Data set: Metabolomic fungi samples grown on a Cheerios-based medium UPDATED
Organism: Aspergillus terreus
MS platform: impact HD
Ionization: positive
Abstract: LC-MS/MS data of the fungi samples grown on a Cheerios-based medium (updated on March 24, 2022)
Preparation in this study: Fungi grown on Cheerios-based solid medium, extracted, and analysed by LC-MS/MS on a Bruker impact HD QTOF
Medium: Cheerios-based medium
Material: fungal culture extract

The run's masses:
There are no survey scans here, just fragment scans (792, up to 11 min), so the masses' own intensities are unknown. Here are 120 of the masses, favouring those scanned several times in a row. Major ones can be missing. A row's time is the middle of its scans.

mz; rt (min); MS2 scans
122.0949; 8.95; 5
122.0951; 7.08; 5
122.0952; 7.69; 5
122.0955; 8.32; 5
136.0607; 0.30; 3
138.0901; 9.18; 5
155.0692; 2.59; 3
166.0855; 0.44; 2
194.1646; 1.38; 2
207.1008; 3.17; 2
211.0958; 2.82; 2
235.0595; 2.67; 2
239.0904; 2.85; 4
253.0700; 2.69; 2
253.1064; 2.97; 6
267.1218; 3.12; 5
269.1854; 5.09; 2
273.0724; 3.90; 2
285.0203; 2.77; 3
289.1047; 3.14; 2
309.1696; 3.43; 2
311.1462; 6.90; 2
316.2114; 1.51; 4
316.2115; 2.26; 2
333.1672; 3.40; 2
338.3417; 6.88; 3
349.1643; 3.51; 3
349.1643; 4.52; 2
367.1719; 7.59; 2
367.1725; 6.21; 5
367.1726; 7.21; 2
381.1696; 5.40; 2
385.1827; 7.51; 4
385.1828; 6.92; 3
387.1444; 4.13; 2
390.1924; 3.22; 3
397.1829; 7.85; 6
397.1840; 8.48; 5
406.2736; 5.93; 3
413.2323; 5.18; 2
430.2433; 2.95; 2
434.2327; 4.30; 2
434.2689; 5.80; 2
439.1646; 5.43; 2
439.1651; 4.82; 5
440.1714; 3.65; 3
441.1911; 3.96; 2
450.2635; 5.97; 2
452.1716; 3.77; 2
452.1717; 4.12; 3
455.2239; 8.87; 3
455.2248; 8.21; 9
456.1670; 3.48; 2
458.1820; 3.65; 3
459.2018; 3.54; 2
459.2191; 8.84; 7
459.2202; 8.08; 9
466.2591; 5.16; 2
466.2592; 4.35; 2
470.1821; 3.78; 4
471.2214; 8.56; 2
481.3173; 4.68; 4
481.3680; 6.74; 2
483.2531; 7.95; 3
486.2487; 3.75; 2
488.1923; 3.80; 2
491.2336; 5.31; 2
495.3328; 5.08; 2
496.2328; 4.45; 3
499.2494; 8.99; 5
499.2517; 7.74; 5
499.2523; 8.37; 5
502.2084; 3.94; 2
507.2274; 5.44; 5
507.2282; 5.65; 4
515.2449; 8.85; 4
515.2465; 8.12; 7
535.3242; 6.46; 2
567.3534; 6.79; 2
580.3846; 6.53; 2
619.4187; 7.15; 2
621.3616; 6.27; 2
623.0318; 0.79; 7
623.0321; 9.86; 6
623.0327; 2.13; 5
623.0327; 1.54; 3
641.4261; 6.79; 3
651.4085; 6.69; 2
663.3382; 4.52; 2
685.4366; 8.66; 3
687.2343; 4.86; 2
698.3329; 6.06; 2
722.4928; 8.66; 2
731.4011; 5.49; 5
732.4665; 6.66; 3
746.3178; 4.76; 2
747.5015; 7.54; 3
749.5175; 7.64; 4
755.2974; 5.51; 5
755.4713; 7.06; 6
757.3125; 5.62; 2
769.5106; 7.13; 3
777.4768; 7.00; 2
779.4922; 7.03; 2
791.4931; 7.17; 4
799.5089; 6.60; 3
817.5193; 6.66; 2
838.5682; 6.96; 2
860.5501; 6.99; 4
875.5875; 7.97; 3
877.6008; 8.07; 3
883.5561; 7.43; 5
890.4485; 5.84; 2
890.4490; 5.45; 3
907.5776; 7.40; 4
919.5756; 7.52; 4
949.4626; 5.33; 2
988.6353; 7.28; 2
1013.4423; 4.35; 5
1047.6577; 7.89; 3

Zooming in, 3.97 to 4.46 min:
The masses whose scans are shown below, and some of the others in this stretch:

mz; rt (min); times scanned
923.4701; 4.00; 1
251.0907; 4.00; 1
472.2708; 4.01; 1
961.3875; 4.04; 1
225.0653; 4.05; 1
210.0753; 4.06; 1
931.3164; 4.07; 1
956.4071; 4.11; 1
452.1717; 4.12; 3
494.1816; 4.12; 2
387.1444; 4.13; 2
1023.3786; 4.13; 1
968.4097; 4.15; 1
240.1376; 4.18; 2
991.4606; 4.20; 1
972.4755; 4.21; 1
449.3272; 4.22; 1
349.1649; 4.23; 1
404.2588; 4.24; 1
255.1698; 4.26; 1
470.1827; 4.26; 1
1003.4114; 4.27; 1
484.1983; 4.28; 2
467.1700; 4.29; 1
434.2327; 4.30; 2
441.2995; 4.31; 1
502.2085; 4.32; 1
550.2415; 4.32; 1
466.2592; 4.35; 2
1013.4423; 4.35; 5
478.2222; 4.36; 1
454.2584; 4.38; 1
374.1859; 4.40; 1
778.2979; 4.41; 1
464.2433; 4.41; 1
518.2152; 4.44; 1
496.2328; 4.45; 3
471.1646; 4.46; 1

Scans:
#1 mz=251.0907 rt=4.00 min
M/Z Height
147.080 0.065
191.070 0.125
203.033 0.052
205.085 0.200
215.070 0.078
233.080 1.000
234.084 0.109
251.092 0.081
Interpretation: [M+H]+ of C13H14O5; best candidate, uncertain: Citrinin, CC1=C2C(=COC(C)C2C)C(=O)C(C(=O)O)=C1O. Likely class: Benzopyrans.
Structure candidates for C13H14O5 [M+H]+, most likely first:
  Citrinin, CC1=C2C(=COC(C)C2C)C(=O)C(C(=O)O)=C1O: 51%
  not listed: 49%
Annotated peaks:
  m/z 147.080 C10H11O+
  m/z 191.070 C11H11O3+ (C2H4O2 lost)
  m/z 203.033 C11H7O4+
  m/z 205.085 C12H13O3+ (CH2O2 lost)
  m/z 215.070 C13H11O3+ (2 H2O lost)
  m/z 233.080 C13H13O4+ (H2O lost)
  m/z 251.092 C13H15O5+ precursor

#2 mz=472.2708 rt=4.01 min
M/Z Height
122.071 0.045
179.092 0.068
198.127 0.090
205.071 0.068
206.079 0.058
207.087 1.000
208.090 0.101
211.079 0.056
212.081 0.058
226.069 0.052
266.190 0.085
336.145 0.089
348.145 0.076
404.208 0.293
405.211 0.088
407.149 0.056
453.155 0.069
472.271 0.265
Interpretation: Ion C28H34N5O2+, likely [M+H]+ of C28H33N5O2; structure open. Likely class: Indoles and derivatives.
Annotated peaks:
  m/z 122.071 C6H8N3+
  m/z 179.092 C8H11N4O+
  m/z 198.127 C14H16N+
  m/z 205.071 C9H9N4O2+
  m/z 207.087 C9H11N4O2+
  m/z 212.081 C12H10N3O+
  m/z 266.190 C19H24N+
  m/z 336.145 C18H18N5O2+
  m/z 348.145 C19H18N5O2+
  m/z 404.208 C23H26N5O2+ (C5H8 lost)
  m/z 472.271 C28H34N5O2+ precursor

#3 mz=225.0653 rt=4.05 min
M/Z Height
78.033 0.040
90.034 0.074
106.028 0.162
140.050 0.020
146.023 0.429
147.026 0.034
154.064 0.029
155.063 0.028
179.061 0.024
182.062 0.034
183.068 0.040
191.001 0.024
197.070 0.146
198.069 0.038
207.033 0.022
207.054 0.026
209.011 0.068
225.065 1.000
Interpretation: The ion is C13H9N2O2+.
Annotated peaks:
  m/z 78.033 C5H4N+
  m/z 90.034 C6H4N+
  m/z 106.028 C6H4NO+
  m/z 140.050 C10H6N+ (C3H3NO2 lost)
  m/z 154.064 C11H8N+ (C2HNO2 lost)
  m/z 179.061 C12H7N2+ (CH2O2 lost)
  m/z 197.070 C12H9N2O+ (CO lost)
  m/z 207.054 C13H7N2O+ (H2O lost)
  m/z 225.065 C13H9N2O2+ precursor

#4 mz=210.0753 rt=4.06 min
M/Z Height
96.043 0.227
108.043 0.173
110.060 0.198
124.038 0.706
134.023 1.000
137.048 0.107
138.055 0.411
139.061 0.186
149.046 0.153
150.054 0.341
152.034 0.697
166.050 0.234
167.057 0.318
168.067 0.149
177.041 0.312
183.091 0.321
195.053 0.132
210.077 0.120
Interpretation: Best ion formula, uncertain: C10H12NO4+.
Annotated peaks:
  m/z 96.043 C5H6NO+
  m/z 108.043 C6H6NO+
  m/z 110.060 C6H8NO+
  m/z 124.038 C6H6NO2+ (C4H6O2 lost)
  m/z 134.023 C7H4NO2+ (C3H8O2 lost)
  m/z 137.048 C7H7NO2+•
  m/z 138.055 C7H8NO2+ (C3H4O2 lost)
  m/z 139.061 C7H9NO2+•
  m/z 149.046 C8H7NO2+•
  m/z 150.054 C8H8NO2+ (C2H4O2 lost)
  m/z 152.034 C7H6NO3+ (C3H6O lost)
  m/z 166.050 C8H8NO3+ (C2H4O lost)
  m/z 167.057 C8H9NO3+•
  m/z 177.041 C9H7NO3+•
  m/z 195.053 C9H9NO4+•
  m/z 210.077 C10H12NO4+ precursor

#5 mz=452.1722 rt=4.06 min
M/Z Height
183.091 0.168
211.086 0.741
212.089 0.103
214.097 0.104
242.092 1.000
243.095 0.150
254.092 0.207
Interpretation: Best ion formula, uncertain: C26H22N5O3+. Another ion of the same compound would help confirm this.
Annotated peaks:
  m/z 183.091 C12H11N2+
  m/z 211.086 C13H11N2O+
  m/z 214.097 C12H12N3O+
  m/z 242.092 C13H12N3O2+
  m/z 254.092 C14H12N3O2+

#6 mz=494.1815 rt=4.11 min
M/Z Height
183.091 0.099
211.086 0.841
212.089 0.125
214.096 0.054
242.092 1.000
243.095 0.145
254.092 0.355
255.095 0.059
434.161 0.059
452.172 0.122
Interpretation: Best ion formula, uncertain: C28H24N5O4+. Likely class: Diazanaphthalenes.
Annotated peaks:
  m/z 183.091 C12H11N2+
  m/z 211.086 C13H11N2O+
  m/z 214.096 C12H12N3O+
  m/z 242.092 C13H12N3O2+
  m/z 254.092 C14H12N3O2+
  m/z 434.161 C26H20N5O2+ (C2H4O2 lost)
  m/z 452.172 C26H22N5O3+ (C2H2O lost)

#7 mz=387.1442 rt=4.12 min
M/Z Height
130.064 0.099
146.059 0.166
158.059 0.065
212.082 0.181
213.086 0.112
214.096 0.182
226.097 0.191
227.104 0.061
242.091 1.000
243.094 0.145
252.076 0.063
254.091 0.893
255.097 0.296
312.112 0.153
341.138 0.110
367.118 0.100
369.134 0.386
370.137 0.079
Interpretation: Best ion formula, uncertain: C22H19N4O3+.
Annotated peaks:
  m/z 130.064 C9H8N+
  m/z 146.059 C9H8NO+
  m/z 158.059 C10H8NO+
  m/z 212.082 C12H10N3O+
  m/z 214.096 C12H12N3O+
  m/z 226.097 C13H12N3O+
  m/z 242.091 C13H12N3O2+
  m/z 252.076 C14H10N3O2+
  m/z 254.091 C14H12N3O2+
  m/z 312.112 C20H14N3O+ (C2H5NO2 lost)
  m/z 341.138 C21H17N4O+ (CH2O2 lost)
  m/z 369.134 C22H17N4O2+ (H2O lost)

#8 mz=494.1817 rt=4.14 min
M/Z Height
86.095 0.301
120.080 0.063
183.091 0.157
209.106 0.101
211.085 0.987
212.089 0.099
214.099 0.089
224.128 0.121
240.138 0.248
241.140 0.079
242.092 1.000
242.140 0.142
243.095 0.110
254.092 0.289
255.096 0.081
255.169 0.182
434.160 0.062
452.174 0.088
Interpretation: Best ion formula, uncertain: C28H24N5O4+. Likely class: Diazanaphthalenes. This scan alone may not settle the call.
Annotated peaks:
  m/z 86.095 C5H12N+
  m/z 120.080 C8H10N+
  m/z 183.091 C12H11N2+
  m/z 209.106 C14H13N2+
  m/z 211.085 C13H11N2O+
  m/z 240.138 C16H18NO+
  m/z 242.092 C13H12N3O2+
  m/z 242.140 C13H16N5+
  m/z 254.092 C14H12N3O2+
  m/z 434.160 C26H20N5O2+ (C2H4O2 lost)

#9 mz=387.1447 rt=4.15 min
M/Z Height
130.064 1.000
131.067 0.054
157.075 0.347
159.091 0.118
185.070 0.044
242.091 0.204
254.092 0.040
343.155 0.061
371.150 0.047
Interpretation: Ion C22H19N4O3+, likely [M+H]+ of C22H18N4O3; structure open.
Annotated peaks:
  m/z 130.064 C9H8N+
  m/z 157.075 C10H9N2+
  m/z 159.091 C10H11N2+
  m/z 185.070 C11H9N2O+
  m/z 242.091 C13H12N3O2+
  m/z 254.092 C14H12N3O2+
  m/z 343.155 C21H19N4O+ (CO2 lost)

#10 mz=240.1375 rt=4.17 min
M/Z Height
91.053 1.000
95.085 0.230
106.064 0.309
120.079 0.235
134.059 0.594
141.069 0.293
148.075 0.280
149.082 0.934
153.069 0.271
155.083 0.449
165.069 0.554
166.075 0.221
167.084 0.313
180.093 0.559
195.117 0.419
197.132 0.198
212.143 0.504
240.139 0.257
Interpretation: Best ion formula, uncertain: C16H18NO+.
Annotated peaks:
  m/z 91.053 C7H7+
  m/z 95.085 C7H11+
  m/z 106.064 C7H8N+
  m/z 120.079 C8H10N+
  m/z 134.059 C8H8NO+
  m/z 141.069 C11H9+ (C5H9NO lost)
  m/z 148.075 C9H10NO+ (C7H8 lost)
  m/z 149.082 C9H11NO+•
  m/z 153.069 C12H9+ (C4H9NO lost)
  m/z 165.069 C13H9+ (C3H9NO lost)
  m/z 167.084 C13H11+ (C3H7NO lost)
  m/z 180.093 C14H12+•
  m/z 195.117 C15H15+ (CH3NO lost)
  m/z 197.132 C15H17+ (HNCO lost)
  m/z 212.143 C15H18N+ (CO lost)
  m/z 240.139 C16H18NO+ precursor

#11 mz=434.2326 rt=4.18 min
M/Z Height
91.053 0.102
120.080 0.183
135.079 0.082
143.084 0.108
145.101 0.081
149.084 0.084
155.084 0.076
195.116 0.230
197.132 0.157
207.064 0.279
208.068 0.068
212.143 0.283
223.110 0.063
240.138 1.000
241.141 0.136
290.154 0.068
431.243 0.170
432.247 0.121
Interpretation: Best ion formula, uncertain: C27H32NO4+. This scan alone may not settle the call.
Annotated peaks:
  m/z 91.053 C7H7+
  m/z 120.080 C8H10N+
  m/z 135.079 C9H11O+
  m/z 143.084 C11H11+
  m/z 145.101 C11H13+
  m/z 155.084 C12H11+
  m/z 195.116 C15H15+
  m/z 197.132 C15H17+
  m/z 207.064 C11H11O4+
  m/z 212.143 C15H18N+
  m/z 223.110 C16H15O+
  m/z 240.138 C16H18NO+
  m/z 290.154 C20H20NO+

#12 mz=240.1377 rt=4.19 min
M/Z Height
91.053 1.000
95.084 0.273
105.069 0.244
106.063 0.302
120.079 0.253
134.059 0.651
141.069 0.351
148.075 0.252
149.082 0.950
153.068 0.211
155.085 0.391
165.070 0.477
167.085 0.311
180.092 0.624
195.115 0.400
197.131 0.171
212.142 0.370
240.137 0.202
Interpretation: Best ion formula, uncertain: C16H18NO+.
Annotated peaks:
  m/z 91.053 C7H7+
  m/z 95.084 C7H11+
  m/z 105.069 C8H9+
  m/z 134.059 C8H8NO+
  m/z 141.069 C11H9+ (C5H9NO lost)
  m/z 148.075 C9H10NO+ (C7H8 lost)
  m/z 149.082 C9H11NO+•
  m/z 153.068 C12H9+ (C4H9NO lost)
  m/z 155.085 C12H11+ (C4H7NO lost)
  m/z 165.070 C13H9+ (C3H9NO lost)
  m/z 167.085 C13H11+ (C3H7NO lost)
  m/z 180.092 C14H12+•
  m/z 195.115 C15H15+ (CH3NO lost)
  m/z 197.131 C15H17+ (HNCO lost)
  m/z 212.142 C15H18N+ (CO lost)
  m/z 240.137 C16H18NO+ precursor

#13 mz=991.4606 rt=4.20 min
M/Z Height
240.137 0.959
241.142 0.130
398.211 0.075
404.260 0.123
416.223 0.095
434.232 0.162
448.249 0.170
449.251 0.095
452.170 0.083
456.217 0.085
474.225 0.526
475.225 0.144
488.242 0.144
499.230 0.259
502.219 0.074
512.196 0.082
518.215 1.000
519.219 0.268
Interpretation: The ion is C56H67N2O14+. Another ion of the same compound would help confirm this.
Annotated peaks:
  m/z 240.137 C16H18NO+
  m/z 398.211 C27H28NO2+
  m/z 404.260 C20H38NO7+
  m/z 434.232 C27H32NO4+
  m/z 452.170 C25H26NO7+
  m/z 456.217 C29H30NO4+
  m/z 474.225 C29H32NO5+
  m/z 488.242 C30H34NO5+
  m/z 502.219 C30H32NO6+
  m/z 518.215 C30H32NO7+

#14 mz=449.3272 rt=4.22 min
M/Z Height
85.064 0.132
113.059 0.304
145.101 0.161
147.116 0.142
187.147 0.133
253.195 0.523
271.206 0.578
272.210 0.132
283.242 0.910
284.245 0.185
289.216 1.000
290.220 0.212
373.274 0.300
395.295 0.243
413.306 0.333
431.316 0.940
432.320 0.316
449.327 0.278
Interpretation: Ion C27H45O5+, likely [M+H]+ of C27H44O5; structure open.
Annotated peaks:
  m/z 85.064 C5H9O+
  m/z 113.059 C6H9O2+
  m/z 145.101 C11H13+
  m/z 147.116 C11H15+
  m/z 187.147 C14H19+
  m/z 271.206 C19H27O+
  m/z 283.242 C21H31+
  m/z 289.216 C19H29O2+
  m/z 373.274 C24H37O3+ (C3H8O2 lost)
  m/z 395.295 C27H39O2+ (3 H2O lost)
  m/z 413.306 C27H41O3+ (2 H2O lost)
  m/z 431.316 C27H43O4+ (H2O lost)
  m/z 449.327 C27H45O5+ precursor

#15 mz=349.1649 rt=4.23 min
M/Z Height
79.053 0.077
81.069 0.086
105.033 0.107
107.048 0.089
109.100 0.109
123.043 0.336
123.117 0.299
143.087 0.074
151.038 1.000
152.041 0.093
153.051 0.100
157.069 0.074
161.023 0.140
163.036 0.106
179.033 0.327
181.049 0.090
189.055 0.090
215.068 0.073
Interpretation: Best ion formula, uncertain: C19H25O6+.
Annotated peaks:
  m/z 81.069 C6H9+
  m/z 105.033 C7H5O+
  m/z 107.048 C7H7O+
  m/z 109.100 C8H13+
  m/z 123.043 C7H7O2+
  m/z 123.117 C9H15+
  m/z 151.038 C8H7O3+
  m/z 161.023 C9H5O3+
  m/z 179.033 C9H7O4+
  m/z 181.049 C9H9O4+
  m/z 215.068 C13H11O3+

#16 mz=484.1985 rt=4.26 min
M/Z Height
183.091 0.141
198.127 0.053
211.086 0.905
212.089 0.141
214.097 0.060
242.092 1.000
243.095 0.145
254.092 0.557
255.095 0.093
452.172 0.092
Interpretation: Ion C27H26N5O4+, likely [M+H]+ of C27H25N5O4; structure open.
Annotated peaks:
  m/z 183.091 C12H11N2+
  m/z 198.127 C14H16N+
  m/z 211.086 C13H11N2O+
  m/z 214.097 C12H12N3O+
  m/z 242.092 C13H12N3O2+
  m/z 254.092 C14H12N3O2+
  m/z 452.172 C26H22N5O3+ (CH4O lost)

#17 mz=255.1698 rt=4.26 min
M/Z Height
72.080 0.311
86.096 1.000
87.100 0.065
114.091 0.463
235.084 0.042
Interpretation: Best ion formula, uncertain: C13H23N2O3+.
Annotated peaks:
  m/z 72.080 C4H10N+
  m/z 86.096 C5H12N+
  m/z 114.091 C6H12NO+

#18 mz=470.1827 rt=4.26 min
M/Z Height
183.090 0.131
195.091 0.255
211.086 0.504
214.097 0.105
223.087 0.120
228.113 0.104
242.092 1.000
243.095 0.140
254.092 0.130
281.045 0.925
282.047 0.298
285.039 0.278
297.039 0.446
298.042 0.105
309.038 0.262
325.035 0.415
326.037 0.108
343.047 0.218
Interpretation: Best ion formula, uncertain: C26H24N5O4+. This scan alone may not settle the call.
Structure candidates for C26H23N5O4 [M+H]+, most likely first:
  Fumiquinazoline K, CN1C(=O)C2CC3(O)c4ccccc4N4C(=O)C5(CC5)N(CC1c1nc5ccccc5c(=O)n12)C43: 17%
  not listed: 83%
Annotated peaks:
  m/z 183.090 C12H11N2+
  m/z 195.091 C13H11N2+
  m/z 211.086 C13H11N2O+
  m/z 214.097 C12H12N3O+
  m/z 223.087 C14H11N2O+
  m/z 228.113 C13H14N3O+
  m/z 242.092 C13H12N3O2+
  m/z 254.092 C14H12N3O2+

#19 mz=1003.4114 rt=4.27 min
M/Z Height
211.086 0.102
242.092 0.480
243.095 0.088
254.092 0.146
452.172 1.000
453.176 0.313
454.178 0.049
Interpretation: Ion C54H55N10O10+, likely [2M+H]+ of C27H27N5O5; structure open. Another ion of the same compound would help confirm this.
Annotated peaks:
  m/z 211.086 C13H11N2O+
  m/z 242.092 C13H12N3O2+
  m/z 254.092 C14H12N3O2+

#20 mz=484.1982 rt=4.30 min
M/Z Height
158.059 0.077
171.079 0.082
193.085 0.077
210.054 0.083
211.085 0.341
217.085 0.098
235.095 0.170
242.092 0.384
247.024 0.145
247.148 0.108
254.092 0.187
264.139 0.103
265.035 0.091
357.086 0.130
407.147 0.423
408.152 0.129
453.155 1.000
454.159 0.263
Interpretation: Best ion formula, uncertain: C27H26N5O4+. This scan alone may not settle the call.
Annotated peaks:
  m/z 158.059 C10H8NO+
  m/z 171.079 C12H11O+
  m/z 193.085 C11H13O3+
  m/z 210.054 C13H8NO2+
  m/z 211.085 C13H11N2O+
  m/z 217.085 C13H13O3+
  m/z 242.092 C13H12N3O2+
  m/z 247.148 C19H19+
  m/z 254.092 C14H12N3O2+
  m/z 264.139 C18H18NO+
  m/z 357.086 C21H13N2O4+
  m/z 407.147 C25H19N4O2+ (C2H7NO2 lost)
  m/z 453.155 C26H21N4O4+ (CH5N lost)

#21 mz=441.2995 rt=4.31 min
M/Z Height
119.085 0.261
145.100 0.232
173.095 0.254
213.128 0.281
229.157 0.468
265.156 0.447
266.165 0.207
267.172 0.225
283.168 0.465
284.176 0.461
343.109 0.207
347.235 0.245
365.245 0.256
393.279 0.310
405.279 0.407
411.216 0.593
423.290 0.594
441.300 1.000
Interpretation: Best ion formula, uncertain: C28H41O4+. Likely class: Steroids and steroid derivatives.
Annotated peaks:
  m/z 119.085 C9H11+
  m/z 145.100 C11H13+
  m/z 173.095 C12H13O+
  m/z 213.128 C15H17O+
  m/z 229.157 C16H21O+
  m/z 265.156 C19H21O+
  m/z 266.165 C19H22O+•
  m/z 267.172 C19H23O+
  m/z 283.168 C19H23O2+
  m/z 284.176 C19H24O2+•
  m/z 347.235 C25H31O+
  m/z 365.245 C25H33O2+ (C3H8O2 lost)
  m/z 393.279 C27H37O2+ (CH4O2 lost)
  m/z 405.279 C28H37O2+ (2 H2O lost)
  m/z 423.290 C28H39O3+ (H2O lost)
  m/z 441.300 C28H41O4+ precursor

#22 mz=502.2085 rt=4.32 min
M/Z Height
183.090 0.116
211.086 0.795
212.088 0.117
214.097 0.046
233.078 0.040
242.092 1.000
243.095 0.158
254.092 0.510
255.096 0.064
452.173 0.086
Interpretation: Appears at about the same time as scan 19, and the two masses fit one molecule, C27H27N5O5, as [2M+H]+ there and [M+H]+ here. That would make the ion C27H28N5O5+.
Annotated peaks:
  m/z 183.090 C12H11N2+
  m/z 211.086 C13H11N2O+
  m/z 214.097 C12H12N3O+
  m/z 242.092 C13H12N3O2+
  m/z 254.092 C14H12N3O2+
  m/z 452.173 C26H22N5O3+

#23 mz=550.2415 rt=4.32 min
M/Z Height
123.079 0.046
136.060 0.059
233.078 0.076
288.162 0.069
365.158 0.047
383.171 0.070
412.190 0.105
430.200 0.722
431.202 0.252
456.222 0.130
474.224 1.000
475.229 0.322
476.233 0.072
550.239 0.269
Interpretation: Ranked ion formulas (unconfirmed): C24H41NO11P+ 0.08. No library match.

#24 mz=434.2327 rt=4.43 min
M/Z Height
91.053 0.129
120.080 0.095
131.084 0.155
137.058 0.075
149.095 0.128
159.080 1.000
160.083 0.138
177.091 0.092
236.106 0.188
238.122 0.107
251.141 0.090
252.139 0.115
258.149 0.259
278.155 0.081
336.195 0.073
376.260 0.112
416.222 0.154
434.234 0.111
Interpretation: Ion C27H32NO4+, likely [M+H]+ of C27H31NO4; structure open.
Structure candidates for C27H31NO4 [M+H]+, most likely first:
  Asperchalasin F, CC1=CC(=O)OC1C(C)CC=CC1=C2C(=O)NC(Cc3ccccc3)C2C(C)C(C)C1=O: 11%
  not listed: 89%
Annotated peaks:
  m/z 91.053 C7H7+
  m/z 120.080 C8H10N+
  m/z 131.084 C10H11+
  m/z 137.058 C8H9O2+
  m/z 149.095 C10H13O+
  m/z 159.080 C11H11O+
  m/z 177.091 C11H13O2+
  m/z 236.106 C16H14NO+
  m/z 238.122 C16H16NO+
  m/z 251.141 C18H19O+
  m/z 252.139 C17H18NO+
  m/z 258.149 C16H20NO2+
  m/z 278.155 C19H20NO+
  m/z 336.195 C22H26NO2+ (C5H6O2 lost)
  m/z 416.222 C27H30NO3+ (H2O lost)
  m/z 434.234 C27H32NO4+ precursor

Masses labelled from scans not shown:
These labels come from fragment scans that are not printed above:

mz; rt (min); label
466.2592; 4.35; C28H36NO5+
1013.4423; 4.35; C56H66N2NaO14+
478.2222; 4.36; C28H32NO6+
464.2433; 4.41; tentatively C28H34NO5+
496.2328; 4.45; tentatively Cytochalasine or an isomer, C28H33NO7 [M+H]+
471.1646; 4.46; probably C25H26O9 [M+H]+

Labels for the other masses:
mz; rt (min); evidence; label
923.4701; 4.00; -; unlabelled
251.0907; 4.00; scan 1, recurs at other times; tentatively Citrinin, C13H14O5 [M+H]+ (perhaps background, or a peak's tail)
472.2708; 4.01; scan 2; probably C28H33N5O2 [M+H]+
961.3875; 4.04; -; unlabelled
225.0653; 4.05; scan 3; C13H9N2O2+
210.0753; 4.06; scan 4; tentatively C10H12NO4+
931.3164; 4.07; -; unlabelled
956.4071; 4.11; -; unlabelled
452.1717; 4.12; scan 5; tentatively C26H22N5O3+
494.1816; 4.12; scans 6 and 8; tentatively C28H24N5O4+
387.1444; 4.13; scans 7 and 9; probably C22H18N4O3 [M+H]+
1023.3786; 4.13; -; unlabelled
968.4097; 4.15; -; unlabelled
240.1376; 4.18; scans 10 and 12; tentatively C16H18NO+
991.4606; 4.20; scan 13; probably C56H67N2O14+
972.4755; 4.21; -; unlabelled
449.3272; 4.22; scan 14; probably C27H44O5 [M+H]+
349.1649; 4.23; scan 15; tentatively C19H25O6+
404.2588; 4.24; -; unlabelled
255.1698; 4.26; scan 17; tentatively C13H23N2O3+
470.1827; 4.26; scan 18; tentatively C26H24N5O4+
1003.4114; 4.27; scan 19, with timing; probably [2M+H]+ of the molecule that gives 502.2085 (C27H27N5O5)
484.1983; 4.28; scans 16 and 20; probably C27H25N5O4 [M+H]+
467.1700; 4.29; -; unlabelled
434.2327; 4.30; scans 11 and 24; probably C27H31NO4 [M+H]+
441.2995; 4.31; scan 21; tentatively C28H41O4+
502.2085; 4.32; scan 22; probably C27H27N5O5 [M+H]+
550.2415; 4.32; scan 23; unlabelled
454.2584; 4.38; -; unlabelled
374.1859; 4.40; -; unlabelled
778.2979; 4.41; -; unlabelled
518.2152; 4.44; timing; probably [M+Na]+ of the molecule that gives 496.2328 (tentatively Cytochalasine or an isomer)

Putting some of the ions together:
- At 4.32 min, 2 masses probably come from one molecule, C27H27N5O5: 502.2085 [M+H]+ and 1003.4114 [2M+H]+.
- At 4.45 min, 2 masses probably come from one molecule, tentatively Cytochalasine or an isomer (C28H33NO7): 496.2328 [M+H]+ and 518.2152 [M+Na]+.